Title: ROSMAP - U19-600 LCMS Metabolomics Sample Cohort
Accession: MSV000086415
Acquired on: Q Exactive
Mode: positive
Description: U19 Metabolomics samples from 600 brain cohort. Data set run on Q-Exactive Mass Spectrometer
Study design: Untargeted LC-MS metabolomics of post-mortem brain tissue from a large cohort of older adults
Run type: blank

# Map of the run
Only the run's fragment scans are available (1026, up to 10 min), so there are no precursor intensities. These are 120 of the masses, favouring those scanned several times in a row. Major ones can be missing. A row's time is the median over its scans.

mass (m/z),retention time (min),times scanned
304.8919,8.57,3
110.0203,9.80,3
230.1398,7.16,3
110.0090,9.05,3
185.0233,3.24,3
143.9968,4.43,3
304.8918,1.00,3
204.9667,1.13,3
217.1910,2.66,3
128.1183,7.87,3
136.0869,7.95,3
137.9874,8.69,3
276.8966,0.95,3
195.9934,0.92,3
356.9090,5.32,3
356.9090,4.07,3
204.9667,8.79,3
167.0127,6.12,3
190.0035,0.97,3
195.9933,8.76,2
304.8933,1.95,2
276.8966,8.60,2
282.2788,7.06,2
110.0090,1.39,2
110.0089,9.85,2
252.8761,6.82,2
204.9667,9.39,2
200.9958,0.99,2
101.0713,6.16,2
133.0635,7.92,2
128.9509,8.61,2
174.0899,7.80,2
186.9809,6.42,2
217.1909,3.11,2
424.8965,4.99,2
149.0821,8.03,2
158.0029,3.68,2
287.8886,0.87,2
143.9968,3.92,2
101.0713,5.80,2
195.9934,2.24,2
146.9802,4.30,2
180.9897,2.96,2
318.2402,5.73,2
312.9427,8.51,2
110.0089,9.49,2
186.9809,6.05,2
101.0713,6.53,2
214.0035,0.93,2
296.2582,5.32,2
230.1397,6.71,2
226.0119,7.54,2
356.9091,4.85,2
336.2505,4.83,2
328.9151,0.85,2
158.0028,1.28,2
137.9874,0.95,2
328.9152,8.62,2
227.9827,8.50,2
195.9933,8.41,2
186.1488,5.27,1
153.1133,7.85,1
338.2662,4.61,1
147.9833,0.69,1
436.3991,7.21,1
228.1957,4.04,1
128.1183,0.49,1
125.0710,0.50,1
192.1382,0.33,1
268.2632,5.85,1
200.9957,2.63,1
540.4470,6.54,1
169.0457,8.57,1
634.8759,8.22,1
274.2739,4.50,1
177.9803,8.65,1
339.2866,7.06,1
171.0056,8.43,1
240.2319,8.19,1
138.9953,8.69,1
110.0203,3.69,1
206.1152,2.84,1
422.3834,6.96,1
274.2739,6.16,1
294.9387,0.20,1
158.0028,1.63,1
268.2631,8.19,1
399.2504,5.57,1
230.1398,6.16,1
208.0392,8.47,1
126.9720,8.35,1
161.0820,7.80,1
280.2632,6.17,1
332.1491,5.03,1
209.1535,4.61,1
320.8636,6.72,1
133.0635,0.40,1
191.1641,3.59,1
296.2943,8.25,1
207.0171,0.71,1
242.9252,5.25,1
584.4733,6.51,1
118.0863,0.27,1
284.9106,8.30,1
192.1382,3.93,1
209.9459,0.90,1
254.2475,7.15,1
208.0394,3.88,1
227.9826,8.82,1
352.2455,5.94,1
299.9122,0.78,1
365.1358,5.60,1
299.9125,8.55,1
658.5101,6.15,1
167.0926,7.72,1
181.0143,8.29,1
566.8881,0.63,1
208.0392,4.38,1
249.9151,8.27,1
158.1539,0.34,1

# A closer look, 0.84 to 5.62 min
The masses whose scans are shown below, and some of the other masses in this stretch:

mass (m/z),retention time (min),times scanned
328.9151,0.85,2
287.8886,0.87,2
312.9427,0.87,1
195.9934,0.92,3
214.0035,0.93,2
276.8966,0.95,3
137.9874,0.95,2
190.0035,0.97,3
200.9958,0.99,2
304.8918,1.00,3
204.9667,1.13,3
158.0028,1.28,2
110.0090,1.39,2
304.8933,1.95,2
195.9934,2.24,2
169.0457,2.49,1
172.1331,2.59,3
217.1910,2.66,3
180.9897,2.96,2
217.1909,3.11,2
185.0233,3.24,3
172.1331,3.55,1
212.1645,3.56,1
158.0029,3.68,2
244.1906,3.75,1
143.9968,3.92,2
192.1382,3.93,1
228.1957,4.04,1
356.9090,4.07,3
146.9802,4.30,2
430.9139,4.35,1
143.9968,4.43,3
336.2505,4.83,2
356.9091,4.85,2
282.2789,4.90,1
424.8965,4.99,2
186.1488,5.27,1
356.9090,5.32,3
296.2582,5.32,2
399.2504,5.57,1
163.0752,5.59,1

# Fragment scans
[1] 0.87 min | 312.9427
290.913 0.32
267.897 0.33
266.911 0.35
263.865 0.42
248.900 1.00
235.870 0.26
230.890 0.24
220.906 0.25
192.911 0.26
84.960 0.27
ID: Likely inorganic or metal-containing ion. (p = 0.80)

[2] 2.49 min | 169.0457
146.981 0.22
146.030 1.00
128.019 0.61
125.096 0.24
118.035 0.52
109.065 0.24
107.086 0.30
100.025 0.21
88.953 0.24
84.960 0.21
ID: Unknown.

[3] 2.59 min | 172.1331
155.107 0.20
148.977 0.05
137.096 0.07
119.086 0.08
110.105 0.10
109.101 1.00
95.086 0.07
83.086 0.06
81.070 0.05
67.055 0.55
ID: Likely formula C9H14O2 ([M+NH4]+, ion C9H18NO2+). (p = 0.95).
Assigned peaks: 155.107 C9H15O2+ loss of NH3; 137.096 C9H13O+ loss of H2O + NH3; 119.086 C9H11+ loss of 2 H2O + NH3; 109.101 C8H13+ loss of CH5NO2; 95.086 C7H11+ loss of C2H7NO2; 83.086 C6H11+ loss of C3H7NO2; 81.070 C6H9+ loss of C3H9NO2; 67.055 C5H7+

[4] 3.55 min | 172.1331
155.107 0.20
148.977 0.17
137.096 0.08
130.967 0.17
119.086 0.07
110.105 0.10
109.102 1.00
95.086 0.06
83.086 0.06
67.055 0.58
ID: Likely formula C9H14O2 ([M+NH4]+, ion C9H18NO2+). (p = 0.95).
Assigned peaks: 155.107 C9H15O2+ loss of NH3; 137.096 C9H13O+ loss of H2O + NH3; 119.086 C9H11+ loss of 2 H2O + NH3; 109.102 C8H13+ loss of CH5NO2; 95.086 C7H11+ loss of C2H7NO2; 83.086 C6H11+ loss of C3H7NO2; 67.055 C5H7+

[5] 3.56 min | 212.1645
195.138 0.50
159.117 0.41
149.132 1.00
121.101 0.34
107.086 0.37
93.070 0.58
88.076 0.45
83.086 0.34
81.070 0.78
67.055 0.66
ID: Ion formula C12H22NO2+; adduct and structure open. (p = 0.99).
Assigned peaks: 195.138 C12H19O2+ loss of NH3; 159.117 C12H15+ loss of 2 H2O + NH3; 149.132 C11H17+ loss of CH5NO2; 121.101 C9H13+ loss of C3H9NO2; 107.086 C8H11+; 93.070 C7H9+; 83.086 C6H11+; 81.070 C6H9+; 67.055 C5H7+

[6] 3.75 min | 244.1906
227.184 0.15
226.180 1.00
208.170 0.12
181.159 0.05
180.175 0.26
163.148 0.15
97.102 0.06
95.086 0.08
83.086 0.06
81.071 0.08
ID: Likely formula C13H25NO3 ([M+H]+, ion C13H26NO3+). (p = 0.96).
Assigned peaks: 226.180 C13H24NO2+ loss of H2O; 208.170 C13H22NO+ loss of 2 H2O; 181.159 C12H21O+ loss of CH5NO2; 180.175 C12H22N+ loss of CH2O2 + H2O; 163.148 C12H19+; 97.102 C7H13+; 95.086 C7H11+; 83.086 C6H11+; 81.071 C6H9+
Ranked candidates for C13H25NO3 [M+H]+: 13-amino-13-oxotridecanoic acid, NC(=O)CCCCCCCCCCCC(=O)O (in silico): 0.21; not listed: 0.79

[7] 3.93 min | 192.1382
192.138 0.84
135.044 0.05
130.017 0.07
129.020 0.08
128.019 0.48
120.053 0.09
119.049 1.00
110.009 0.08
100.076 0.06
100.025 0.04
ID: Ion formula C12H18NO+; adduct and structure open. (p = 1.00).
Assigned peaks: 192.138 C12H18NO+ (precursor); 119.049 C8H7O+ loss of C4H11N; 100.076 C5H10NO+ loss of C7H8

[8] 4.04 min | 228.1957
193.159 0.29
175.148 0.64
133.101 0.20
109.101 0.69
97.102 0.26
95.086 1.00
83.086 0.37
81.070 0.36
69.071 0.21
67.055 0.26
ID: Ion formula C13H26NO2+; adduct and structure open. (p = 1.00). Likely class: Fatty Acyls.
Assigned peaks: 193.159 C13H21O+ loss of H2O + NH3; 175.148 C13H19+ loss of 2 H2O + NH3; 133.101 C10H13+; 109.101 C8H13+; 97.102 C7H13+; 95.086 C7H11+; 83.086 C6H11+; 81.070 C6H9+; 69.071 C5H9+; 67.055 C5H7+

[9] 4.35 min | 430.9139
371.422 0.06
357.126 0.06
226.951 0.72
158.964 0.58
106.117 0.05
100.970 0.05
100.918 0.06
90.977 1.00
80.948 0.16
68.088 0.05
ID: Likely salt cluster ion. (p = 0.84)

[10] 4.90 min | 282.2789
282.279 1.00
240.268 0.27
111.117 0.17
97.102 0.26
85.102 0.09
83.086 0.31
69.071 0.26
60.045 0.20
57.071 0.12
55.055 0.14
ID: Ion formula C18H36NO+; adduct and structure open. (p = 1.00).
Assigned peaks: 282.279 C18H36NO+ (precursor); 240.268 C16H34N+ loss of C2H2O; 111.117 C8H15+; 97.102 C7H13+; 85.102 C6H13+; 83.086 C6H11+; 69.071 C5H9+; 60.045 C2H6NO+; 57.071 C4H9+; 55.055 C4H7+
Ranked candidates: N-[(E)-hexadec-2-enyl]acetamide, CCCCCCCCCCCCCC=CCNC(C)=O as [M+H]+: 0.26; N-[(2S,3R)-3-hydroxyhexadecan-2-yl]acetamide, CCCCCCCCCCCCCC(O)C(C)NC(C)=O as [M+H-H2O]+: 0.08; not listed: 0.66

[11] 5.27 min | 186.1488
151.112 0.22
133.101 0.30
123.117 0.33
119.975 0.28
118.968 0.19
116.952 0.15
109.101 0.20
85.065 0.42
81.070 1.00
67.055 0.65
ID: Ion formula C10H20NO2+; adduct and structure open. (p = 1.00).
Assigned peaks: 151.112 C10H15O+ loss of H2O + NH3; 133.101 C10H13+ loss of 2 H2O + NH3; 123.117 C9H15+ loss of CH5NO2; 109.101 C8H13+ loss of C2H7NO2; 85.065 C5H9O+; 81.070 C6H9+; 67.055 C5H7+

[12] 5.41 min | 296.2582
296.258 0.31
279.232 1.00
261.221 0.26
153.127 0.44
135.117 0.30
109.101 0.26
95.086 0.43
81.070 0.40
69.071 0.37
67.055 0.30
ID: Ion formula C18H34NO2+; adduct and structure open. (p = 1.00).
Assigned peaks: 296.258 C18H34NO2+ (precursor); 279.232 C18H31O2+ loss of NH3; 261.221 C18H29O+ loss of H2O + NH3; 153.127 C10H17O+; 135.117 C10H15+; 109.101 C8H13+; 95.086 C7H11+; 81.070 C6H9+; 69.071 C5H9+; 67.055 C5H7+

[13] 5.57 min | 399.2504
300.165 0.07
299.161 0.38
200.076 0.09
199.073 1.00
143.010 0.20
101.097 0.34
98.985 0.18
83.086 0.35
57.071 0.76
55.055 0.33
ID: Best structure, with high confidence: Tri(butoxyethyl)phosphate, CCCCOCCOP(=O)(OCCOCCCC)OCCOCCCC (C18H39O7P, [M+H]+). (p = 0.96).
Assigned peaks: 299.161 C12H28O6P+ (piece *OP(=O)(OCCOCCCC)OCCOCCCC); 199.073 C6H16O5P+; 143.010 C2H8O5P+; 101.097 C6H13O+ (piece *CCOCCCC); 98.985 H4O4P+; 83.086 C6H11+; 57.071 C4H9+ (piece *CCCC); 55.055 C4H7+
Ranked candidates for C18H39O7P [M+H]+: Tri(butoxyethyl)phosphate, CCCCOCCOP(=O)(OCCOCCCC)OCCOCCCC: 0.96; not listed: 0.04

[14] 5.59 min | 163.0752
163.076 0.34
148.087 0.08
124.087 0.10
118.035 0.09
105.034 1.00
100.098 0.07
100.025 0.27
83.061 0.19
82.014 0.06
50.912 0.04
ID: Ion formula C10H11O2+; adduct and structure open. May be an in-source fragment. (p = 0.99).
Assigned peaks: 163.076 C10H11O2+ (precursor); 105.034 C7H5O+ loss of C3H6O

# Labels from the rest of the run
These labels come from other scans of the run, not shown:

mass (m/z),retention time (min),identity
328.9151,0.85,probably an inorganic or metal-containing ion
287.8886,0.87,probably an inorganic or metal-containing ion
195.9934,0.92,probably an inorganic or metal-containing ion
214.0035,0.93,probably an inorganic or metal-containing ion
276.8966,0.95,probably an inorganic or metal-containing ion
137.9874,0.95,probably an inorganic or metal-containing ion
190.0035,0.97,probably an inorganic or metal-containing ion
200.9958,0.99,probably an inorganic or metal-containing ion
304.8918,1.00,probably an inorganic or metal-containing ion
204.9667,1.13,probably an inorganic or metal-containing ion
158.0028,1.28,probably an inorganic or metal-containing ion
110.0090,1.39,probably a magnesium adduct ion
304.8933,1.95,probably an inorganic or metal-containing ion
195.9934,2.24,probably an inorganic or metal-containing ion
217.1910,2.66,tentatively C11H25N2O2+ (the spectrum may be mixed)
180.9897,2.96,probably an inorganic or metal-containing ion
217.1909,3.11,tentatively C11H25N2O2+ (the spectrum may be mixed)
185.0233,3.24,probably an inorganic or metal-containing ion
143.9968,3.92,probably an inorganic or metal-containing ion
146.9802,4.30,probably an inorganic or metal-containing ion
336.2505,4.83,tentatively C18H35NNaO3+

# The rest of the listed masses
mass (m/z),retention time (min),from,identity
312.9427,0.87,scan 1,probably an inorganic or metal-containing ion
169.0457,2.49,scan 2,unassigned
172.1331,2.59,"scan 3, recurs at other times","probably C9H14O2 [M+NH4]+ (perhaps background, or a peak's tail)"
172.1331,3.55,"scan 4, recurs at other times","probably C9H14O2 [M+NH4]+ (perhaps background, or a peak's tail)"
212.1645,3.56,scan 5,C12H22NO2+
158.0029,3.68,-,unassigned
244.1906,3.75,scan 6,probably C13H25NO3 [M+H]+
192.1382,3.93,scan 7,C12H18NO+
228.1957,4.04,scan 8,C13H26NO2+
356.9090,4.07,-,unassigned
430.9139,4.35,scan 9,probably a salt cluster ion
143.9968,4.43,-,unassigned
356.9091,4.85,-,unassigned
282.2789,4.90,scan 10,C18H36NO+
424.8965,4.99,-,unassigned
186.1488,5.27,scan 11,C10H20NO2+
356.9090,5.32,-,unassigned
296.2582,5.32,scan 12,C18H34NO2+
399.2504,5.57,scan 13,"Tri(butoxyethyl)phosphate, C18H39O7P [M+H]+, usually a lab contaminant"
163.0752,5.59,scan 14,C10H11O2+